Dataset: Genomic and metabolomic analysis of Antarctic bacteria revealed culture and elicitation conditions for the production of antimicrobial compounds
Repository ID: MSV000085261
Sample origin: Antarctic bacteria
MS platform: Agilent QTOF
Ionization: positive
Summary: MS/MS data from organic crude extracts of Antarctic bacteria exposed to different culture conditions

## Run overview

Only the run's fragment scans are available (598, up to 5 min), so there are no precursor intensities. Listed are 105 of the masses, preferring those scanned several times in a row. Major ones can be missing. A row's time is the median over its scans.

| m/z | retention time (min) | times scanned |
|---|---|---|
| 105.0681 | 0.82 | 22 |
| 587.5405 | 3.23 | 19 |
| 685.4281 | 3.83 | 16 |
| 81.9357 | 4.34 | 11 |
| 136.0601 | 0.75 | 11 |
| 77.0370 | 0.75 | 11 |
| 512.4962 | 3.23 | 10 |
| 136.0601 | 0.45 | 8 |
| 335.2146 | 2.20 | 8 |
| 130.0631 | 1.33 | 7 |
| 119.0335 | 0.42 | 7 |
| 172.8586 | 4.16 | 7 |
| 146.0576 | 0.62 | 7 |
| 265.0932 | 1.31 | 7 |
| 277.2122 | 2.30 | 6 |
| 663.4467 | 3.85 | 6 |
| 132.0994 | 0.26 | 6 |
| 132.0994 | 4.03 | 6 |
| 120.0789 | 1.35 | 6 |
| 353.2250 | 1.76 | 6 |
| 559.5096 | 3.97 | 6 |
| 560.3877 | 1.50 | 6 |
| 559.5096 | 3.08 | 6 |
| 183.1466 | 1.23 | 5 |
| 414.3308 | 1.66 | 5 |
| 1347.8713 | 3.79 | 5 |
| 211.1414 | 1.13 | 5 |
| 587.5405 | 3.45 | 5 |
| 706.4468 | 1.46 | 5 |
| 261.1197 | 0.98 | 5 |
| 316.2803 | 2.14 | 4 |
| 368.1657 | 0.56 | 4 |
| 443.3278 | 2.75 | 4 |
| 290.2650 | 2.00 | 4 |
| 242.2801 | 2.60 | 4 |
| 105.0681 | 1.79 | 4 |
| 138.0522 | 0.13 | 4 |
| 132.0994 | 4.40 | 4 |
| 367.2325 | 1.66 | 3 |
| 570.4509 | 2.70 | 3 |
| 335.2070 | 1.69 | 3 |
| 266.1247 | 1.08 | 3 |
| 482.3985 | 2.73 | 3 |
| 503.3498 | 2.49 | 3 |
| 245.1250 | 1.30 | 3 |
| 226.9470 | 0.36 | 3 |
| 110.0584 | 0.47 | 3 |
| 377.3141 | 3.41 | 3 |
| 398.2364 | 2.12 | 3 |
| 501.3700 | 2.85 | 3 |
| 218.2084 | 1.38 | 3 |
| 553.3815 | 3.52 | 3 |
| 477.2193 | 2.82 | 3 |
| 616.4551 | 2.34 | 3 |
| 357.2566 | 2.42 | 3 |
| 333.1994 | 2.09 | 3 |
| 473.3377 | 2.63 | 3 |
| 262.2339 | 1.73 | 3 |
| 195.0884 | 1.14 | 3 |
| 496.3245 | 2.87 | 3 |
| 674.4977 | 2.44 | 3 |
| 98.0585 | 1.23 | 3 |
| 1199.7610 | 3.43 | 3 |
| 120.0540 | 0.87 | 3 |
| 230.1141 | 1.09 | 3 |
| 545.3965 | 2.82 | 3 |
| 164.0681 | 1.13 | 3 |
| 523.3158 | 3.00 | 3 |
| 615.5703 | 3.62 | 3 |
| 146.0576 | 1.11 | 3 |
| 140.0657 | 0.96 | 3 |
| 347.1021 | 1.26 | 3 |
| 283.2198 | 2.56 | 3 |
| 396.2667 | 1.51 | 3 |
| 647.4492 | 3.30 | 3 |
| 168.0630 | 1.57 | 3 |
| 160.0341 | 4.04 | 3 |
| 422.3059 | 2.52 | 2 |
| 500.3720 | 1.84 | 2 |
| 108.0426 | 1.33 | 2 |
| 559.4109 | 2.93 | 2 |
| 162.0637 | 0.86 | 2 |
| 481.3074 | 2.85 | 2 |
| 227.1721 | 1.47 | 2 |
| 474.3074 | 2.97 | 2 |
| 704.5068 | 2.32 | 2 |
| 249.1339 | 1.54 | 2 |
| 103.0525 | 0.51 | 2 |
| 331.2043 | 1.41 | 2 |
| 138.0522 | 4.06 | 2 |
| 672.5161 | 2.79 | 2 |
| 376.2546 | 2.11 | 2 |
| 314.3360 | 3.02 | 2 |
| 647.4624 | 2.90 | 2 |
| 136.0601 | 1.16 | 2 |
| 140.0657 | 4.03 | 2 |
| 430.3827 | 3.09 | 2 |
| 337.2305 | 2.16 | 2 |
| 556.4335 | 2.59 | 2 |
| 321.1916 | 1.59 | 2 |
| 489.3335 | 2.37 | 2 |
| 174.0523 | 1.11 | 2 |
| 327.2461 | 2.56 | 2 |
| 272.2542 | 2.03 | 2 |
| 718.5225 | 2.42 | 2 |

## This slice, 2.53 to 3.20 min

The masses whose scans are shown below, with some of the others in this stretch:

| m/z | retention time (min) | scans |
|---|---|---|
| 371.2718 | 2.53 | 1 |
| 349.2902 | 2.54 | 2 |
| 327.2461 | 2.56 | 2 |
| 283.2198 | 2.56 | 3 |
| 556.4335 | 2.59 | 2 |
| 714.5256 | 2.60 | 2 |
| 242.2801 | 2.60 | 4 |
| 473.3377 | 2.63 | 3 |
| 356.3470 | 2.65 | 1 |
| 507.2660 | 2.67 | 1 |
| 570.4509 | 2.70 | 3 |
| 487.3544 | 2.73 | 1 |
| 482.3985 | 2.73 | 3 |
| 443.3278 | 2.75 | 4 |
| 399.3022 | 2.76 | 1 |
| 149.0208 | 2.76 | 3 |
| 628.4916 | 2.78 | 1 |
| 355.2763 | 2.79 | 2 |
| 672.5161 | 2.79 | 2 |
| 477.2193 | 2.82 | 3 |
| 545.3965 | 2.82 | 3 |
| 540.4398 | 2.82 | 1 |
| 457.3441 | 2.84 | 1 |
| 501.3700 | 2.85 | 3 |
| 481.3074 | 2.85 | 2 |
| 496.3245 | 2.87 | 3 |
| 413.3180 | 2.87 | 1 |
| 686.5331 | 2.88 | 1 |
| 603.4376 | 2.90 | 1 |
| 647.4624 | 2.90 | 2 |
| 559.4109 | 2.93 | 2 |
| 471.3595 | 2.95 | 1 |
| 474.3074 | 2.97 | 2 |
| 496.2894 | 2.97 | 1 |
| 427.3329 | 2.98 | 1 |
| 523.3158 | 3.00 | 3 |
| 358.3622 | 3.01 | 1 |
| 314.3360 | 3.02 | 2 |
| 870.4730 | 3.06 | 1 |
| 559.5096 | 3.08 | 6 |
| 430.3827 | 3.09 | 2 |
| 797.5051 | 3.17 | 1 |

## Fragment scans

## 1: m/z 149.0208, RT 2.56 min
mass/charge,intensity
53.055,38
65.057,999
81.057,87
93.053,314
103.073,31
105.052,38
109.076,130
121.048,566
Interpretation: No formula scored well. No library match.

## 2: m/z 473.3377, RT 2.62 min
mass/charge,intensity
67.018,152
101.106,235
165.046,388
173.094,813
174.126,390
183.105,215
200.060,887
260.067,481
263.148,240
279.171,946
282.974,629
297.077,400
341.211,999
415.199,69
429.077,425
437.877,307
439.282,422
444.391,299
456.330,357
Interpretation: Tentative composition C24H50NaO7+. This ion alone may not settle the call.

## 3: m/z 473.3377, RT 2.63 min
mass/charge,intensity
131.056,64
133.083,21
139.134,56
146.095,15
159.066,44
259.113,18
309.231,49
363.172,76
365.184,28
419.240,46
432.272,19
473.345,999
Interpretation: Tentative composition C24H50NaO7+. This ion alone may not settle the call.

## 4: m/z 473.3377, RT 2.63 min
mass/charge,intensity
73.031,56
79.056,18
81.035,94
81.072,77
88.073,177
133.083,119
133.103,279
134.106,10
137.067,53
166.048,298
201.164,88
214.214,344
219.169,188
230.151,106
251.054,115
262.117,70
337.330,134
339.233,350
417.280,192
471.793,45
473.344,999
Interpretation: Tentative composition C24H50NaO7+. This ion alone may not settle the call.

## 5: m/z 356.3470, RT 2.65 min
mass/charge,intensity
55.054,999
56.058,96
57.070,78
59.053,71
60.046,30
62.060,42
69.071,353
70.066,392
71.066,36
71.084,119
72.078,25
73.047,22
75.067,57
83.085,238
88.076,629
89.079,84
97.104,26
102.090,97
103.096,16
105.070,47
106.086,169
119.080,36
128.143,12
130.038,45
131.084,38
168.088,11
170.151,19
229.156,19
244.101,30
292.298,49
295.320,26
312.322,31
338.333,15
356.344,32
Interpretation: [M+H]+ of C22H45NO2; a weak lead is n-oleyldiethanolamine, CCCCCCCCC=CCCCCCCCCN(CCO)CCO or something close to it. Estimated probability 0.69.
Fragment ions: 55.054 C4H7+; 57.070 C4H9+; 62.060 C2H8NO+; 70.066 C4H8N+; 71.084 C5H11+; 83.085 C6H11+; 88.076 C4H10NO+; 102.090 C5H12NO+; 105.070 C8H9+; 106.086 C4H12NO2+; 292.298 C20H38N+

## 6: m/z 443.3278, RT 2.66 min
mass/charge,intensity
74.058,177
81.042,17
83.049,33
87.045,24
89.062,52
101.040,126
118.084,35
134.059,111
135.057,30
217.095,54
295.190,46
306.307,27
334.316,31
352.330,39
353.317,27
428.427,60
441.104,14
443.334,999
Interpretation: Reads as siloxane background ion. This scan alone may not settle the call. Estimated probability 0.93.

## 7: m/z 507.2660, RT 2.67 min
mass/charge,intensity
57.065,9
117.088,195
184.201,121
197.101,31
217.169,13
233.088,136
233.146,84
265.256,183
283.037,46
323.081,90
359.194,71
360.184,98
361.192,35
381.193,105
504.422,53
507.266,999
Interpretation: Tentative composition C29H40NaO6+. This scan alone may not settle the call.

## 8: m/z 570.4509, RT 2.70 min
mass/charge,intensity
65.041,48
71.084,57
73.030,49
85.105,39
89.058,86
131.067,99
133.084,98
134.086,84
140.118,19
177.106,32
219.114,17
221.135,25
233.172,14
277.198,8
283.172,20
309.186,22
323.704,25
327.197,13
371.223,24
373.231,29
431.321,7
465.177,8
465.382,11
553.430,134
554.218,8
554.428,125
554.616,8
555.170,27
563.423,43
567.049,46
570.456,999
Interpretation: The ion is C29H64NO9+. This scan alone may not settle the call. Estimated probability 0.91.
Fragment ions: 71.084 C5H11+; 73.030 C3H5O2+; 89.058 C4H9O2+; 133.084 C6H13O3+; 233.172 C12H25O4+; 277.198 C14H29O5+; 283.172 C12H27O7+; 371.223 C16H35O9+; 553.430 C29H61O9+ loss of NH3; 554.428 C28H60NO9+ loss of CH4; 570.456 precursor

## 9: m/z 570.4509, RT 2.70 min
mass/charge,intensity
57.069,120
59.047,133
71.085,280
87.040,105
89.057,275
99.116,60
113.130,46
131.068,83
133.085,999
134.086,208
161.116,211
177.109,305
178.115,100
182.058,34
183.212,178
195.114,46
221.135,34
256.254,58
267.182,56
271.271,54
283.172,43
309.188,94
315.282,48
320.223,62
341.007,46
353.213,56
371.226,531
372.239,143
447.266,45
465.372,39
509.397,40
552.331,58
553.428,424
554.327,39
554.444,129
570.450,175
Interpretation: Tentative composition C29H64NO9+. This scan alone may not settle the call. Estimated probability 0.73.
Fragment ions: 57.069 C4H9+; 71.085 C5H11+; 99.116 C7H15+; 133.085 C6H13O3+; 161.116 C8H17O3+; 183.212 C13H27+; 283.172 C12H27O7+; 309.188 C14H29O7+; 371.226 C16H35O9+; 553.428 C29H61O9+ loss of NH3; 570.450 precursor
Ranked candidates for C29H60O9 [M+NH4]+: CCCCCCCCCCCCCOCCOCCOCCOCCOCCOCCOCCOCCO: 0.19; other: 0.81

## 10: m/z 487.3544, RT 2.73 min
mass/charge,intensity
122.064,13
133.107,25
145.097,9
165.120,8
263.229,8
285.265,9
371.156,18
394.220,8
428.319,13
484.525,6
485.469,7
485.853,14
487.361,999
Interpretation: The ion is C25H52NaO7+. This ion alone may not settle the call.

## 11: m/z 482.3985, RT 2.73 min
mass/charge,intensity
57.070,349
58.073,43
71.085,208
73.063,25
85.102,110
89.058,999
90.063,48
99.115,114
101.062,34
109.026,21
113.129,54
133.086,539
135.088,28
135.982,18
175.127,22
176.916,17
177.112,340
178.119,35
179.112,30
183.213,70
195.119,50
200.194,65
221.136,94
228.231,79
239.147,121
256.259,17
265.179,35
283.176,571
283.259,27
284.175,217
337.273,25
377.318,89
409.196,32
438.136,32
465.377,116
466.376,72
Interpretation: Likely formula C25H52O7 ([M+NH4]+, ion C25H56NO7+). Estimated probability 0.78.
Fragment ions: 57.070 C4H9+; 71.085 C5H11+; 85.102 C6H13+; 228.231 C14H30NO+; 239.147 C10H23O6+; 283.176 C12H27O7+; 465.377 C25H53O7+ loss of NH3; 466.376 C24H52NO7+ loss of CH4
Ranked candidates for C25H52O7 [M+NH4]+: CCCCCCCCCCCCCOCCOCCOCCOCCOCCOCCO: 0.13; CCCCCCCCCCCC(C)OCCOCCOCCOCCOCCOCCO (in silico): 0.07; other: 0.80

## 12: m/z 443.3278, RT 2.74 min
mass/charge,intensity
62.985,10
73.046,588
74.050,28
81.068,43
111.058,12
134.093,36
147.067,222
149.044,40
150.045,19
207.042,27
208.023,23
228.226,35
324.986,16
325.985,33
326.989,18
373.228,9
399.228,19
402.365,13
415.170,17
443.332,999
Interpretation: Reads as siloxane background ion. Estimated probability 0.95.

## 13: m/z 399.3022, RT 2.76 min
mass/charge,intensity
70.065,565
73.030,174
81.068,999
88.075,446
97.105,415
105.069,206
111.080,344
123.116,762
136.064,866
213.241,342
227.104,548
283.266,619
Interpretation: Low-mass fragments fit 88.075 C4H10NO+, 70.065 C4H8N+. Commonly read as 70.065 (proline immonium), though other structures fit. Ranked ion formulas (unconfirmed): C25H39N2O2+, score 0.10. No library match.

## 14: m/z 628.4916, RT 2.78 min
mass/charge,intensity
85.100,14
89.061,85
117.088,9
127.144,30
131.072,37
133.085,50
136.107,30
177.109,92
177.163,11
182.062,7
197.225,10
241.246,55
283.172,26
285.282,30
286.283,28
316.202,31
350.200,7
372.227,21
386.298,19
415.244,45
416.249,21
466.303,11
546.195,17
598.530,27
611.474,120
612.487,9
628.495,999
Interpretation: Tentative composition C32H70NO10+.

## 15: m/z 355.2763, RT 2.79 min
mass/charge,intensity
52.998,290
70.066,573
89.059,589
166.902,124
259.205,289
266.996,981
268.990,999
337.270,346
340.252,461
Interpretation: Reads as siloxane background ion. This scan alone may not settle the call. Estimated probability 0.93.

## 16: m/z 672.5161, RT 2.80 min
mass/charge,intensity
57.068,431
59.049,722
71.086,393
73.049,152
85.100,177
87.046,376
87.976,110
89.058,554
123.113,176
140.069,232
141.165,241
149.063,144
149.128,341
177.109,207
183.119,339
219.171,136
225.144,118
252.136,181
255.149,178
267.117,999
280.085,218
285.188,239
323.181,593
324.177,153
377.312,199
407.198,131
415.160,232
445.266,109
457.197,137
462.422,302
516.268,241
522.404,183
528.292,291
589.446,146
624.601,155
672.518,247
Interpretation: Low-mass fragments fit 141.165 C10H21+, 89.058 C4H9O2+, 85.100 C6H13+, 71.086 C5H11+, 59.049 C3H7O+, 57.068 C4H9+. Commonly read as 89.058 (polyethylene glycol unit), though other structures fit. No formula scored well. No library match.

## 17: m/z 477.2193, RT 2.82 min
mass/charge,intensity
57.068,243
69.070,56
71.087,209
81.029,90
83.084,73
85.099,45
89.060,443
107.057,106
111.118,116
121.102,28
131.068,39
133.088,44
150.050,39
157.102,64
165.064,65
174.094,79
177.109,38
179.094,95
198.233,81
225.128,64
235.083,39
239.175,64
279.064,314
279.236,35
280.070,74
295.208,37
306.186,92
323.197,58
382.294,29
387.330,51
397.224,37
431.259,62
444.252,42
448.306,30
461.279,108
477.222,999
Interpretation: Likely formula C27H34O6 ([M+Na]+, ion C27H34NaO6+). Estimated probability 0.88. Likely class: Benzene and substituted derivatives. This scan alone may not settle the call.
Fragment ions: 69.070 C5H9+; 71.087 C5H11+; 81.029 C3H6NaO+; 85.099 C6H13+; 111.118 C8H15+; 121.102 C9H13+; 157.102 C12H13+; 225.128 C16H17O+; 477.222 precursor
Ranked candidates for C27H34O6 [M+Na]+: CC(C)C(=O)OCC(C)(C)C(OC(=O)c1ccccc1C(=O)OCc1ccccc1)C(C)C: 0.44; CCCC(=O)OCC(C)(C)C(OC(=O)c1ccccc1C(=O)OCc1ccccc1)C(C)C: 0.07; other: 0.49

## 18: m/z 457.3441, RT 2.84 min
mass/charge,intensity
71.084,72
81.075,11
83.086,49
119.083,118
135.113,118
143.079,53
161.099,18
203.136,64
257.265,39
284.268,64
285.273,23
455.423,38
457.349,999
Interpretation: Low-mass fragments fit 83.086 C6H11+, 71.084 C5H11+. No formula scored well. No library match.

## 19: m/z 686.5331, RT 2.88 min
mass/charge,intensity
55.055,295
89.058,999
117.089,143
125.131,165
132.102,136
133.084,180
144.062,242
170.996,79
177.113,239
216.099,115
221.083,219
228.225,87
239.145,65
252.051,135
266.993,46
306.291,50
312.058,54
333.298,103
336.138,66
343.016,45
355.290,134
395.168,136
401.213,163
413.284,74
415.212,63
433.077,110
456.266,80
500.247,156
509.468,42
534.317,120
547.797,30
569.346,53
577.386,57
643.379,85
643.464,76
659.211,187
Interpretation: Low-mass fragments fit 125.131 C9H17+, 89.058 C4H9O2+, 55.055 C4H7+. Commonly read as 89.058 (polyethylene glycol unit), though other structures fit. No formula scored well. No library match.

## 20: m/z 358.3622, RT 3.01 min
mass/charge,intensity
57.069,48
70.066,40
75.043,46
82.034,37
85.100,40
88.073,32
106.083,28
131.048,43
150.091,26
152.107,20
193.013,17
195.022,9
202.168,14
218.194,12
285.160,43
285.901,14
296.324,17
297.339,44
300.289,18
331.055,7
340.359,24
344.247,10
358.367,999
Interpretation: Low-mass fragments fit 85.100 C6H13+, 75.043 C3H7O2+, 70.066 C4H8N+, 57.069 C4H9+. Commonly read as 70.066 (proline immonium), though other structures fit. No formula scored well. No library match.

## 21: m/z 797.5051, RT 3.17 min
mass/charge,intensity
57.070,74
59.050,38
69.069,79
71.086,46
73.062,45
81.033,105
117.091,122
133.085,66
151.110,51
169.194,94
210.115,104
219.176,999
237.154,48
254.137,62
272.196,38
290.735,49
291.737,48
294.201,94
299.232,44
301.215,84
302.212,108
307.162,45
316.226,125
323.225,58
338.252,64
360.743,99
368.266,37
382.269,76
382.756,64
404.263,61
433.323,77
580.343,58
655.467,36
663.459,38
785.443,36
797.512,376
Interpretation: Low-mass fragments fit 169.194 C12H25+, 69.069 C5H9+, 57.070 C4H9+. No formula scored well. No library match.

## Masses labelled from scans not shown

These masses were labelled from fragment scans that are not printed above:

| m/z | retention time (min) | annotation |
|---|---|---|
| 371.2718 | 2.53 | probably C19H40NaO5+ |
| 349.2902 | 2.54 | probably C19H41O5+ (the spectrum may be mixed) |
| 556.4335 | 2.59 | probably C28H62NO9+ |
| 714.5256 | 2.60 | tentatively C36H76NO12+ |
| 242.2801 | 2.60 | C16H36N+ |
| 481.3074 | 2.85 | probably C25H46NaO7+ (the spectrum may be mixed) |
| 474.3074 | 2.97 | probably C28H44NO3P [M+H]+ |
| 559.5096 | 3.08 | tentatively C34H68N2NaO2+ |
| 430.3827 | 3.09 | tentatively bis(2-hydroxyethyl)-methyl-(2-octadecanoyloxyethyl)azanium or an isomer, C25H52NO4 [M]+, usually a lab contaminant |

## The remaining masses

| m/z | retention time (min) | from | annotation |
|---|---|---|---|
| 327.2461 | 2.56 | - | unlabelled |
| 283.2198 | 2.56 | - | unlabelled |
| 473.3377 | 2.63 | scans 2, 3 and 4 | tentatively C24H50NaO7+ |
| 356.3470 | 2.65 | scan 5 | tentatively n-oleyldiethanolamine or an isomer, C22H45NO2 [M+H]+, usually a lab contaminant |
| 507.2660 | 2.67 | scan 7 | tentatively C29H40NaO6+ |
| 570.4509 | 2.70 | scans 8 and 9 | probably C29H64NO9+ |
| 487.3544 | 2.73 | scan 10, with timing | probably [M+Na]+ of the molecule that gives 482.3985 (C25H52O7) |
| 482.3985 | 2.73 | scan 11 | probably C25H52O7 [M+NH4]+ |
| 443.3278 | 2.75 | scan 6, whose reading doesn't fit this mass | unlabelled |
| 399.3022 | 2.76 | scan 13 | unlabelled |
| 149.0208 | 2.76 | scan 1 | unlabelled |
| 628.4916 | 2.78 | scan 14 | tentatively C32H70NO10+ |
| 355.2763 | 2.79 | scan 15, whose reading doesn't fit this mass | unlabelled |
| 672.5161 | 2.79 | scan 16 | unlabelled |
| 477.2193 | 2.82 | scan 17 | probably C27H34O6 [M+Na]+ |
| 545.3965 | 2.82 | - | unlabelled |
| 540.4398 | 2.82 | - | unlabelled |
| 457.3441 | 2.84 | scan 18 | unlabelled |
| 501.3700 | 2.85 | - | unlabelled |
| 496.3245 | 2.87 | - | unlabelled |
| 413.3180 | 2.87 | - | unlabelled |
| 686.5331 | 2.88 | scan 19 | unlabelled |
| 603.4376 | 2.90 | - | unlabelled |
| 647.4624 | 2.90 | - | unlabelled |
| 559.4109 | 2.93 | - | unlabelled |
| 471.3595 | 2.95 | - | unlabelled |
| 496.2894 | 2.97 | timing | probably [M+Na]+ of the molecule that gives 474.3074 (C28H44NO3P) |
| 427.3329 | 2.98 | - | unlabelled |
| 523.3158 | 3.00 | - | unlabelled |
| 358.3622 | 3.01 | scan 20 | unlabelled |
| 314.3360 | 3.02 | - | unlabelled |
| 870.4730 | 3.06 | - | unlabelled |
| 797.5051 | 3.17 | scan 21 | unlabelled |

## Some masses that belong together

- At 2.73 min, 2 masses probably come from one molecule, C25H52O7: 482.3985 [M+NH4]+ and 487.3544 [M+Na]+.
- At 2.97 min, 2 masses probably come from one molecule, C28H44NO3P: 474.3074 [M+H]+ and 496.2894 [M+Na]+.